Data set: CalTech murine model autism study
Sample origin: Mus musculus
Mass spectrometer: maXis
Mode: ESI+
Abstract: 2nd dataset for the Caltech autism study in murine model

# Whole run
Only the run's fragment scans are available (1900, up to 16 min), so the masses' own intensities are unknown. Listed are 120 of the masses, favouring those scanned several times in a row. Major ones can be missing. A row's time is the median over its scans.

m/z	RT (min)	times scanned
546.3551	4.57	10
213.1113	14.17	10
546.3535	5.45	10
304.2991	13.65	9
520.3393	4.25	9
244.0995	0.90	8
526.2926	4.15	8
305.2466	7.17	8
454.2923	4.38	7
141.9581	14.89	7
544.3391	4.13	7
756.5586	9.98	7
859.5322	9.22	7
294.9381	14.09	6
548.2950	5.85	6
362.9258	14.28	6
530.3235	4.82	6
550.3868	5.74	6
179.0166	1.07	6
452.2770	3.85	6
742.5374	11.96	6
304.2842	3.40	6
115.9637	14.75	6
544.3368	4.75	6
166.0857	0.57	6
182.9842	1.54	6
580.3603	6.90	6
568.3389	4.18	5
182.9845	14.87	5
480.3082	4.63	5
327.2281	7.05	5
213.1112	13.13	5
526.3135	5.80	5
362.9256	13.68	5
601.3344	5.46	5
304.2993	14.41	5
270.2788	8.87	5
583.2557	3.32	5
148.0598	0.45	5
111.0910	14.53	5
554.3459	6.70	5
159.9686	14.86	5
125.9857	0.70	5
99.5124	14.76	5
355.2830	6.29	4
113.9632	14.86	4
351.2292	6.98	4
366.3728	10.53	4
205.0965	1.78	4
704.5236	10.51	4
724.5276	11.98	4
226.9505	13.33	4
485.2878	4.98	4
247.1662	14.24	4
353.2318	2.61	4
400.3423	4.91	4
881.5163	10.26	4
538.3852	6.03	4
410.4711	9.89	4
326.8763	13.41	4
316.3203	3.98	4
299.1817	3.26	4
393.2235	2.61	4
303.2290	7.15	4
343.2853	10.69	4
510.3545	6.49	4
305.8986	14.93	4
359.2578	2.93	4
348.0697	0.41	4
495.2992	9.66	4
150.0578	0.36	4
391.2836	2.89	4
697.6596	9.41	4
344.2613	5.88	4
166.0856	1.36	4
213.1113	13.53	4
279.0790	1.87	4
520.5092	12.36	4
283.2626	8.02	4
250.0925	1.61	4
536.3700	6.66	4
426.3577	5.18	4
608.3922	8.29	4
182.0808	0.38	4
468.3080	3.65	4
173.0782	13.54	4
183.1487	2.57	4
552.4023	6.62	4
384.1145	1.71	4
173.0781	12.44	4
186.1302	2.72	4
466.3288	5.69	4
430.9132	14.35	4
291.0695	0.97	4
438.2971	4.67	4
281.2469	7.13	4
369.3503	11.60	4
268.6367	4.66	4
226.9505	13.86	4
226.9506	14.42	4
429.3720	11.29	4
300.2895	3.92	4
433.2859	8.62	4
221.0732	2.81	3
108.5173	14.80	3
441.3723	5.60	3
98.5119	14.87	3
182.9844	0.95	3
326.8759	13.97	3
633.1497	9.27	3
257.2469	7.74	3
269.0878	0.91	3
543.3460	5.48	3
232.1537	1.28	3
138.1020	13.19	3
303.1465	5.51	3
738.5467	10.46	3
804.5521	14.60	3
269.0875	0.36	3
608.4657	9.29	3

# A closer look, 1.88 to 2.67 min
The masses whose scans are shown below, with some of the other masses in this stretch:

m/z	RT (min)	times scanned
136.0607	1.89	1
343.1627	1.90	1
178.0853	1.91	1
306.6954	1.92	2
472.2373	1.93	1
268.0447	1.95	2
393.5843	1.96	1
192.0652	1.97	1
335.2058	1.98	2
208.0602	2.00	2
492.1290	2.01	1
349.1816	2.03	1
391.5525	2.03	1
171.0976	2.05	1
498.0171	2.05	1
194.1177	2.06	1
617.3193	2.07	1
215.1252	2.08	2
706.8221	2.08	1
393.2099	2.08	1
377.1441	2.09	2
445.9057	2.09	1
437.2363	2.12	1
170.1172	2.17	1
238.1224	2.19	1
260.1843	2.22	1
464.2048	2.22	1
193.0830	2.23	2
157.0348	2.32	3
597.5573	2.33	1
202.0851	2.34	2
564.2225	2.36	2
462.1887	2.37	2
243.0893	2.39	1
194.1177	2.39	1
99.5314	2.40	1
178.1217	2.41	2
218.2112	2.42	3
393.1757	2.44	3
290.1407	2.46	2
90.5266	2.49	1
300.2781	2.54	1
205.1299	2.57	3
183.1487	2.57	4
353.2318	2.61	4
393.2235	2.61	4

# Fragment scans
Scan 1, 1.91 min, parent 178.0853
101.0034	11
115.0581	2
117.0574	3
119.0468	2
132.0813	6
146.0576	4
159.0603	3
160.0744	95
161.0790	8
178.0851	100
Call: [M+H]+ of C10H11NO2, probably 5-Hydroxytryptophol, OCCc1c[nH]c2ccc(O)cc12. (p = 0.78). Likely class: Indoles and derivatives.
Ranked candidates for C10H11NO2 [M+H]+:
- 5-Hydroxytryptophol, OCCc1c[nH]c2ccc(O)cc12 (0.78)
- something else (0.22)
Annotated peaks:
- 178.0851 precursor
- 160.0744 C10H10NO+ (loss of H2O)
- 132.0813 C9H10N+ (loss of CH2O2)

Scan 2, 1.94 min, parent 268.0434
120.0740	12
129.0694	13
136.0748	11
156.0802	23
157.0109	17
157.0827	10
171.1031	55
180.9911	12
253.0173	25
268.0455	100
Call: No annotation.

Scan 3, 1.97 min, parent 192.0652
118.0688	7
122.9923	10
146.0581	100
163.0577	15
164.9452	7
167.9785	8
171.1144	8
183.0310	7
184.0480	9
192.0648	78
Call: Ion formula C10H10NO3+; adduct and structure open.

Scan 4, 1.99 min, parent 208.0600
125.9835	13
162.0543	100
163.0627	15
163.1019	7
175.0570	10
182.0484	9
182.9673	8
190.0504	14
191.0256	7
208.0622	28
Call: C10H10NO4+; most likely C10H9NO4 as [M+H]+. No structure assigned. A better scan would help confirm this. (p = 0.85).
Annotated peaks:
- 208.0622 precursor
- 190.0504 C10H8NO3+ (loss of H2O)
- 163.0627 C9H9NO2+•
- 162.0543 C9H8NO2+ (loss of CH2O2)

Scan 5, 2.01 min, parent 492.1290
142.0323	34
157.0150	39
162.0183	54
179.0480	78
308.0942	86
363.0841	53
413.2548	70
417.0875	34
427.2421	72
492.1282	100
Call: Losses from the precursor: C5H7NO3 to 363.0841.

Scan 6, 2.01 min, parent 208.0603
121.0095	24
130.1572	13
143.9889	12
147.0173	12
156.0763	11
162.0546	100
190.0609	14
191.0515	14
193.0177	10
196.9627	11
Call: C10H10NO4+; most likely C10H9NO4 as [M+H]+. No structure assigned.

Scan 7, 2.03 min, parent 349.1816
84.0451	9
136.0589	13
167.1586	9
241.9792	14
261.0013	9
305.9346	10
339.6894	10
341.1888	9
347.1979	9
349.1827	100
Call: Ion formula probably C14H30NaO8+. Another ion of the same compound would help confirm this.

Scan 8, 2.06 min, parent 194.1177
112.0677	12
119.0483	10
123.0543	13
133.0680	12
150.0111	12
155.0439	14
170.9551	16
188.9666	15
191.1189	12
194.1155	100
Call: Ion formula probably C11H16NO2+.

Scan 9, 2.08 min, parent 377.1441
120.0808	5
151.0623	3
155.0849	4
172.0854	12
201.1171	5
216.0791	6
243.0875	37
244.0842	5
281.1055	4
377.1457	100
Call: [M+H]+ of C17H20N4O6; best candidate, uncertain: Riboflavin, Cc1cc2nc3c(=O)[nH]c(=O)nc-3n(CC(O)C(O)C(O)CO)c2cc1C. (p = 0.58). Likely class: Pteridines and derivatives.
Ranked candidates for C17H20N4O6 [M+H]+:
- Riboflavin, Cc1cc2nc3c(=O)[nH]c(=O)nc-3n(CC(O)C(O)C(O)CO)c2cc1C (0.58)
- Cc1ccc2c(nc3c(=O)[nH]c(=O)nc-3n2CC(O)C(O)C(O)CO)c1C (0.11)
- Cc1cccc2c1nc1c(=O)n(C)c(=O)nc-1n2CC(O)C(O)C(O)CO (0.04)
- Cc1cc2nc3c(=O)n(O)c(=O)nc-3n(CC(O)C(O)CCO)c2cc1C (in silico) (0.03)
- something else (0.24)
Annotated peaks:
- 377.1457 precursor
- 244.0842 C13H12N2O3+•
- 216.0791 C16H10N+
- 172.0854 C10H10N3+
- 155.0849 C12H11+
- 120.0808 C8H10N+

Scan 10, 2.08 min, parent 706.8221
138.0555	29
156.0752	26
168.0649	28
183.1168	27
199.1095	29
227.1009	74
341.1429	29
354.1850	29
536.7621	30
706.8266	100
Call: Small ions: 138.0555 C7H8NO2+.

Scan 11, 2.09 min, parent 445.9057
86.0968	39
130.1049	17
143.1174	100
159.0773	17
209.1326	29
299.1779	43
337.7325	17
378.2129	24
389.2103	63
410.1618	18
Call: Small ions: 86.0968 C5H12N+.

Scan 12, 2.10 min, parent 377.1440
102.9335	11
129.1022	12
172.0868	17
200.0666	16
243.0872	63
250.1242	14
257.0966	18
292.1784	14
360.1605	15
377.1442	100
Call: [M+H]+ of C17H20N4O6; best candidate, uncertain: Riboflavin, Cc1cc2nc3c(=O)[nH]c(=O)nc-3n(CC(O)C(O)C(O)CO)c2cc1C.

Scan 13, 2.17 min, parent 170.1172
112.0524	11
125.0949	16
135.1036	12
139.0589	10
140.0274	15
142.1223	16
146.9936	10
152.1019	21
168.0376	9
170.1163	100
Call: C9H16NO2+; most likely C9H15NO2 as [M+H]+. No structure assigned.

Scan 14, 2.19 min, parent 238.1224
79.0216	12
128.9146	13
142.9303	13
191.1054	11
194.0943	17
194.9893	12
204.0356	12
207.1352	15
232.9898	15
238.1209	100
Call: Ion formula probably C16H16NO+. A better scan would help confirm this.

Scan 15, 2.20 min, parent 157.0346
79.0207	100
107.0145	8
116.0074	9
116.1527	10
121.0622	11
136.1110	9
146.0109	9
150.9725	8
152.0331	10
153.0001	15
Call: Ion formula probably C4H13O2S2+. A better scan would help confirm this. (p = 0.87).
Annotated peaks:
- 79.0207 C2H7OS+ (loss of C2H6OS)

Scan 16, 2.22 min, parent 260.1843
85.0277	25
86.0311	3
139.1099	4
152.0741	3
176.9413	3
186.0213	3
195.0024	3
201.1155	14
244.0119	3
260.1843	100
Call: Ion formula C13H26NO4+; adduct and structure open.

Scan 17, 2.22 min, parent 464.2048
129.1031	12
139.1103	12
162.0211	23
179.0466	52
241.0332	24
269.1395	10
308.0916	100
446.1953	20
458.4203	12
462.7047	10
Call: Ion formula probably C19H34N3O8S+. (p = 0.58).
Ranked candidates for C19H33N3O8S [M+H]+:
- GSHNA, CCCCCC1OC(O)CC1SCC(NC(=O)CCC(N)C(=O)O)C(=O)NCC(=O)O (0.21)
- 4-hydroxynonenal glutathione, CCCCCC(O)C(CC=O)SCC(NC(=O)CCC(N)C(=O)O)C(=O)NCC(=O)O (0.17)
- something else (0.62)
Annotated peaks:
- 446.1953 C19H32N3O7S+ (loss of H2O)
- 308.0916 C10H18N3O6S+
- 241.0332 C10H9O7+
- 162.0211 C5H8NO3S+
- 129.1031 C6H13N2O+

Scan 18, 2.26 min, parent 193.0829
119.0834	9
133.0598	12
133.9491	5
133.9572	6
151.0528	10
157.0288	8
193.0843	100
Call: Ion formula probably C9H14NaO3+. Another ion of the same compound would help confirm this.

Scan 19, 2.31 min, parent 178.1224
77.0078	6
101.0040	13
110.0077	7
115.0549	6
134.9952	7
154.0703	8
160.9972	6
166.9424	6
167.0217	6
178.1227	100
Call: Ion formula probably C11H16NO+.

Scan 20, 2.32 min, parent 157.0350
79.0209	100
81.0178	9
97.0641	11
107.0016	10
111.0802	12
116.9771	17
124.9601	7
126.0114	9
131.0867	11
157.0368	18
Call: Ion formula C4H13O2S2+; adduct and structure open. (p = 0.98).
Annotated peaks:
- 79.0209 C2H7OS+ (loss of C2H6OS)

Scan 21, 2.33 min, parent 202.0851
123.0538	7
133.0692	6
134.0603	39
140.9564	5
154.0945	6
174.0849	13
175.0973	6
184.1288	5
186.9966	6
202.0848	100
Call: Ion formula probably C12H12NO2+. A better scan would help confirm this.

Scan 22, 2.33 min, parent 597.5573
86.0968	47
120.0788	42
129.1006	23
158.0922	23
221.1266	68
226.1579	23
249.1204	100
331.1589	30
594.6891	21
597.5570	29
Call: Small ions: 86.0968 C5H12N+.

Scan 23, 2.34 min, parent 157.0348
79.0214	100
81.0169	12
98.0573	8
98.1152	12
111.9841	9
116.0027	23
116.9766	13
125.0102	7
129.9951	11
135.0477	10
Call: Ion formula C4H13O2S2+; adduct and structure open. A better scan would help confirm this. (p = 0.96).
Annotated peaks:
- 79.0214 C2H7OS+ (loss of C2H6OS)

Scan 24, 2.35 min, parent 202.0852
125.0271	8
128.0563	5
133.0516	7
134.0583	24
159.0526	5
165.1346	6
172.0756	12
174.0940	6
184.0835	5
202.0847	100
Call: Ion formula probably C12H12NO2+. A better scan would help confirm this.

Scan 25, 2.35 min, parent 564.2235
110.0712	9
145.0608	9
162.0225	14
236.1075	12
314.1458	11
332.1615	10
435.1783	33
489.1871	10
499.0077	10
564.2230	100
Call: Losses from the precursor: C5H7NO3 to 435.1783.

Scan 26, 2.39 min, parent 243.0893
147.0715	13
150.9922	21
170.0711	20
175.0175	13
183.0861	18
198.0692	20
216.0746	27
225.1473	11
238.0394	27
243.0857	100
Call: Ion formula probably C12H11N4O2+. A better scan would help confirm this.

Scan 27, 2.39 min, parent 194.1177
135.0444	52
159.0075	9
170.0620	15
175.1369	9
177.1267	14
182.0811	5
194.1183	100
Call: Ion formula probably C11H16NO2+. (p = 0.88).
Annotated peaks:
- 194.1183 precursor
- 135.0444 C8H7O2+ (loss of C3H9N)

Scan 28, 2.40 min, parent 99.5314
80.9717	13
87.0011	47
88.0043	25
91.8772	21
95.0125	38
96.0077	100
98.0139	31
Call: Unknown.

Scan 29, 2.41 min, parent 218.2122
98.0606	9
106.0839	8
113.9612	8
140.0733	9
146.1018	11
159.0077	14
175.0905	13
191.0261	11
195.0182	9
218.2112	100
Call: Ion formula probably C12H28NO2+. A better scan would help confirm this.

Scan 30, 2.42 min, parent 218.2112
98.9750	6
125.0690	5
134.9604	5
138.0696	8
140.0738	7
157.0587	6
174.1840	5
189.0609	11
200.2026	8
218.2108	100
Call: Ion formula probably C12H28NO2+.

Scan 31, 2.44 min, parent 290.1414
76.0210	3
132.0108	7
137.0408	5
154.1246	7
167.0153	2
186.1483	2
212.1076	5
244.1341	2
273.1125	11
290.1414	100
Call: No annotation.

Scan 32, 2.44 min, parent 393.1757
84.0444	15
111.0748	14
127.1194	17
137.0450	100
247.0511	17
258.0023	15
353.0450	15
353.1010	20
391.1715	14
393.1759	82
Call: Small ions: 84.0444 C4H6NO+.

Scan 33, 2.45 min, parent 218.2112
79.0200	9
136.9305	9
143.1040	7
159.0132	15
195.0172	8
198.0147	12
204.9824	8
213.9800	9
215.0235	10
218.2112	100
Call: Ion formula probably C12H28NO2+.

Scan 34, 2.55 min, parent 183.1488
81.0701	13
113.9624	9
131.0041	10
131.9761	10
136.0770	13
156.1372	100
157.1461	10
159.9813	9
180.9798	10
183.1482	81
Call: Ion formula probably C10H19N2O+. (p = 0.61).
Annotated peaks:
- 183.1482 precursor
- 156.1372 C9H18NO+ (loss of HCN)
- 81.0701 C6H9+

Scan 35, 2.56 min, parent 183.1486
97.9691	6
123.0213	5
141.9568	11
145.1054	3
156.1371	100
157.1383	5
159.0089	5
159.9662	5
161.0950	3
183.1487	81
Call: C10H19N2O+; most likely C10H18N2O as [M+H]+. No structure assigned. A better scan would help confirm this. (p = 0.90).
Annotated peaks:
- 183.1487 precursor
- 156.1371 C9H18NO+ (loss of HCN)

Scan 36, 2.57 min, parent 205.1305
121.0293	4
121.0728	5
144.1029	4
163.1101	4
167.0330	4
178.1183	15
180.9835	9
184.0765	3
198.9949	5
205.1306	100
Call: Elutes with scan 35, and together they fit one molecule, C10H18N2O, as [M+H]+ there and [M+Na]+ here. That would make the ion C10H18N2NaO+.

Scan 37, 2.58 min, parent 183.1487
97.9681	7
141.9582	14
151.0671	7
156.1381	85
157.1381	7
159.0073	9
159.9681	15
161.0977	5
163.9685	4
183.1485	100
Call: C10H19N2O+; most likely C10H18N2O as [M+H]+. No structure assigned. A better scan would help confirm this. (p = 0.86).
Annotated peaks:
- 183.1485 precursor
- 156.1381 C9H18NO+ (loss of HCN)

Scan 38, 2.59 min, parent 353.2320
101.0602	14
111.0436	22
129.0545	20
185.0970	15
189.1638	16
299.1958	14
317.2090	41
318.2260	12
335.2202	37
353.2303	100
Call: C20H33O5+; most likely C20H32O5 as [M+H]+. No structure assigned. (p = 0.71).
Ranked candidates:
- PGI2, CCCCCC(O)C=CC1C(O)CC2OC(=CCCCC(=O)O)CC21 as [M+H]+ (0.17)
- 6-keto-PGF1a, CCCCCC(O)C=CC1C(O)CC(O)C1CC(=O)CCCCC(=O)O as [M+H-H2O]+ (0.10)
- something else (0.73)
Annotated peaks:
- 353.2303 precursor
- 335.2202 C20H31O4+ (loss of H2O)
- 317.2090 C20H29O3+ (loss of 2 H2O)
- 189.1638 C14H21+
- 185.0970 C13H13O+
- 129.0545 C6H9O3+
- 111.0436 C6H7O2+
- 101.0602 C5H9O2+

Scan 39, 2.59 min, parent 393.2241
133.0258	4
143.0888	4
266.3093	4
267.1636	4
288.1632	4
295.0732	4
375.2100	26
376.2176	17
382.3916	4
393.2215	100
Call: Ion formula probably C20H34NaO6+. A better scan would help confirm this.

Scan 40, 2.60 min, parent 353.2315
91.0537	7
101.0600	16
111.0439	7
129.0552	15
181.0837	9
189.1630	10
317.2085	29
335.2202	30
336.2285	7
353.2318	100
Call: Ion formula C20H33O5+; adduct and structure open. (p = 1.00).
Annotated peaks:
- 353.2318 precursor
- 336.2285 C20H32O4+•
- 335.2202 C20H31O4+ (loss of H2O)
- 317.2085 C20H29O3+ (loss of 2 H2O)
- 189.1630 C14H21+
- 129.0552 C6H9O3+
- 111.0439 C6H7O2+
- 101.0600 C5H9O2+
- 91.0537 C7H7+

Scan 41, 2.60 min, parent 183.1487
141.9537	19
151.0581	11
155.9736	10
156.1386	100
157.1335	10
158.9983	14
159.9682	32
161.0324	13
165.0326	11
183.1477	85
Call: Ion formula C10H19N2O+; adduct and structure open. A better scan would help confirm this.

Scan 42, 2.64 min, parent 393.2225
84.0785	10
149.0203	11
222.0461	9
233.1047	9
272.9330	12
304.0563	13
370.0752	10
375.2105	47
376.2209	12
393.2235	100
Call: [M+Na]+ of C20H34O6; best candidate, uncertain: 6-keto-PGF1a, CCCCCC(O)C=CC1C(O)CC(O)C1CC(=O)CCCCC(=O)O.

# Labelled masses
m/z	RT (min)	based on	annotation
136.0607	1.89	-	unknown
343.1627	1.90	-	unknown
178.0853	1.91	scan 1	likely 5-Hydroxytryptophol, C10H11NO2 [M+H]+
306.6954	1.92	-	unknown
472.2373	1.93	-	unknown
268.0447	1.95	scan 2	unknown
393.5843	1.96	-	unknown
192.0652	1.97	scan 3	probably C10H10NO3+
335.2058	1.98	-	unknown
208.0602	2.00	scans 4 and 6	probably C10H9NO4 [M+H]+
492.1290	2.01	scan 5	unknown
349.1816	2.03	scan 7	tentatively C14H30NaO8+
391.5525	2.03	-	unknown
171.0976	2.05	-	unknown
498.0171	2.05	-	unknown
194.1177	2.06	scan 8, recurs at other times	tentatively C11H16NO2+ (perhaps background, or a peak's tail)
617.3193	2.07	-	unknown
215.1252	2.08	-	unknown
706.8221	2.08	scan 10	unknown
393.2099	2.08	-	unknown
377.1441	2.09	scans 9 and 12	tentatively Riboflavin, C17H20N4O6 [M+H]+
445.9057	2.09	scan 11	unknown
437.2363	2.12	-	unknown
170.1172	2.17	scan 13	probably C9H15NO2 [M+H]+
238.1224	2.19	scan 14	tentatively C16H16NO+
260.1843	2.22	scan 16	probably C13H26NO4+
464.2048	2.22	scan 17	tentatively C19H34N3O8S+
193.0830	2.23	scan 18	tentatively C9H14NaO3+
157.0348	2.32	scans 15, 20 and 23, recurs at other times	tentatively C4H13O2S2+ (perhaps background, or a peak's tail)
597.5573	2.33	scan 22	unknown
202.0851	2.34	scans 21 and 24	tentatively C12H12NO2+
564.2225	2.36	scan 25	unknown
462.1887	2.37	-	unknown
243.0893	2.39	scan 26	tentatively C12H11N4O2+
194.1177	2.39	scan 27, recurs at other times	tentatively C11H16NO2+ (perhaps background, or a peak's tail)
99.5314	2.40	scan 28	unknown
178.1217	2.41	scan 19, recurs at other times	tentatively C11H16NO+ (perhaps background, or a peak's tail)
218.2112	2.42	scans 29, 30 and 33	tentatively C12H28NO2+
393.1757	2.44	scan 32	unknown
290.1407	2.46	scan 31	unknown
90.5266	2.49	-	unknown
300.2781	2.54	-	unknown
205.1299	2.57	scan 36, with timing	probably [M+Na]+ of the molecule that gives 183.1487 (C10H18N2O)
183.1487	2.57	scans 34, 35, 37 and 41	probably C10H18N2O [M+H]+
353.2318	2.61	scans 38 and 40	probably C20H32O5 [M+H]+
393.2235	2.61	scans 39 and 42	tentatively 6-keto-PGF1a, C20H34O6 [M+Na]+

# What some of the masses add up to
- At 2.57 min, 2 masses probably come from one molecule, C10H18N2O: 183.1487 [M+H]+ and 205.1299 [M+Na]+.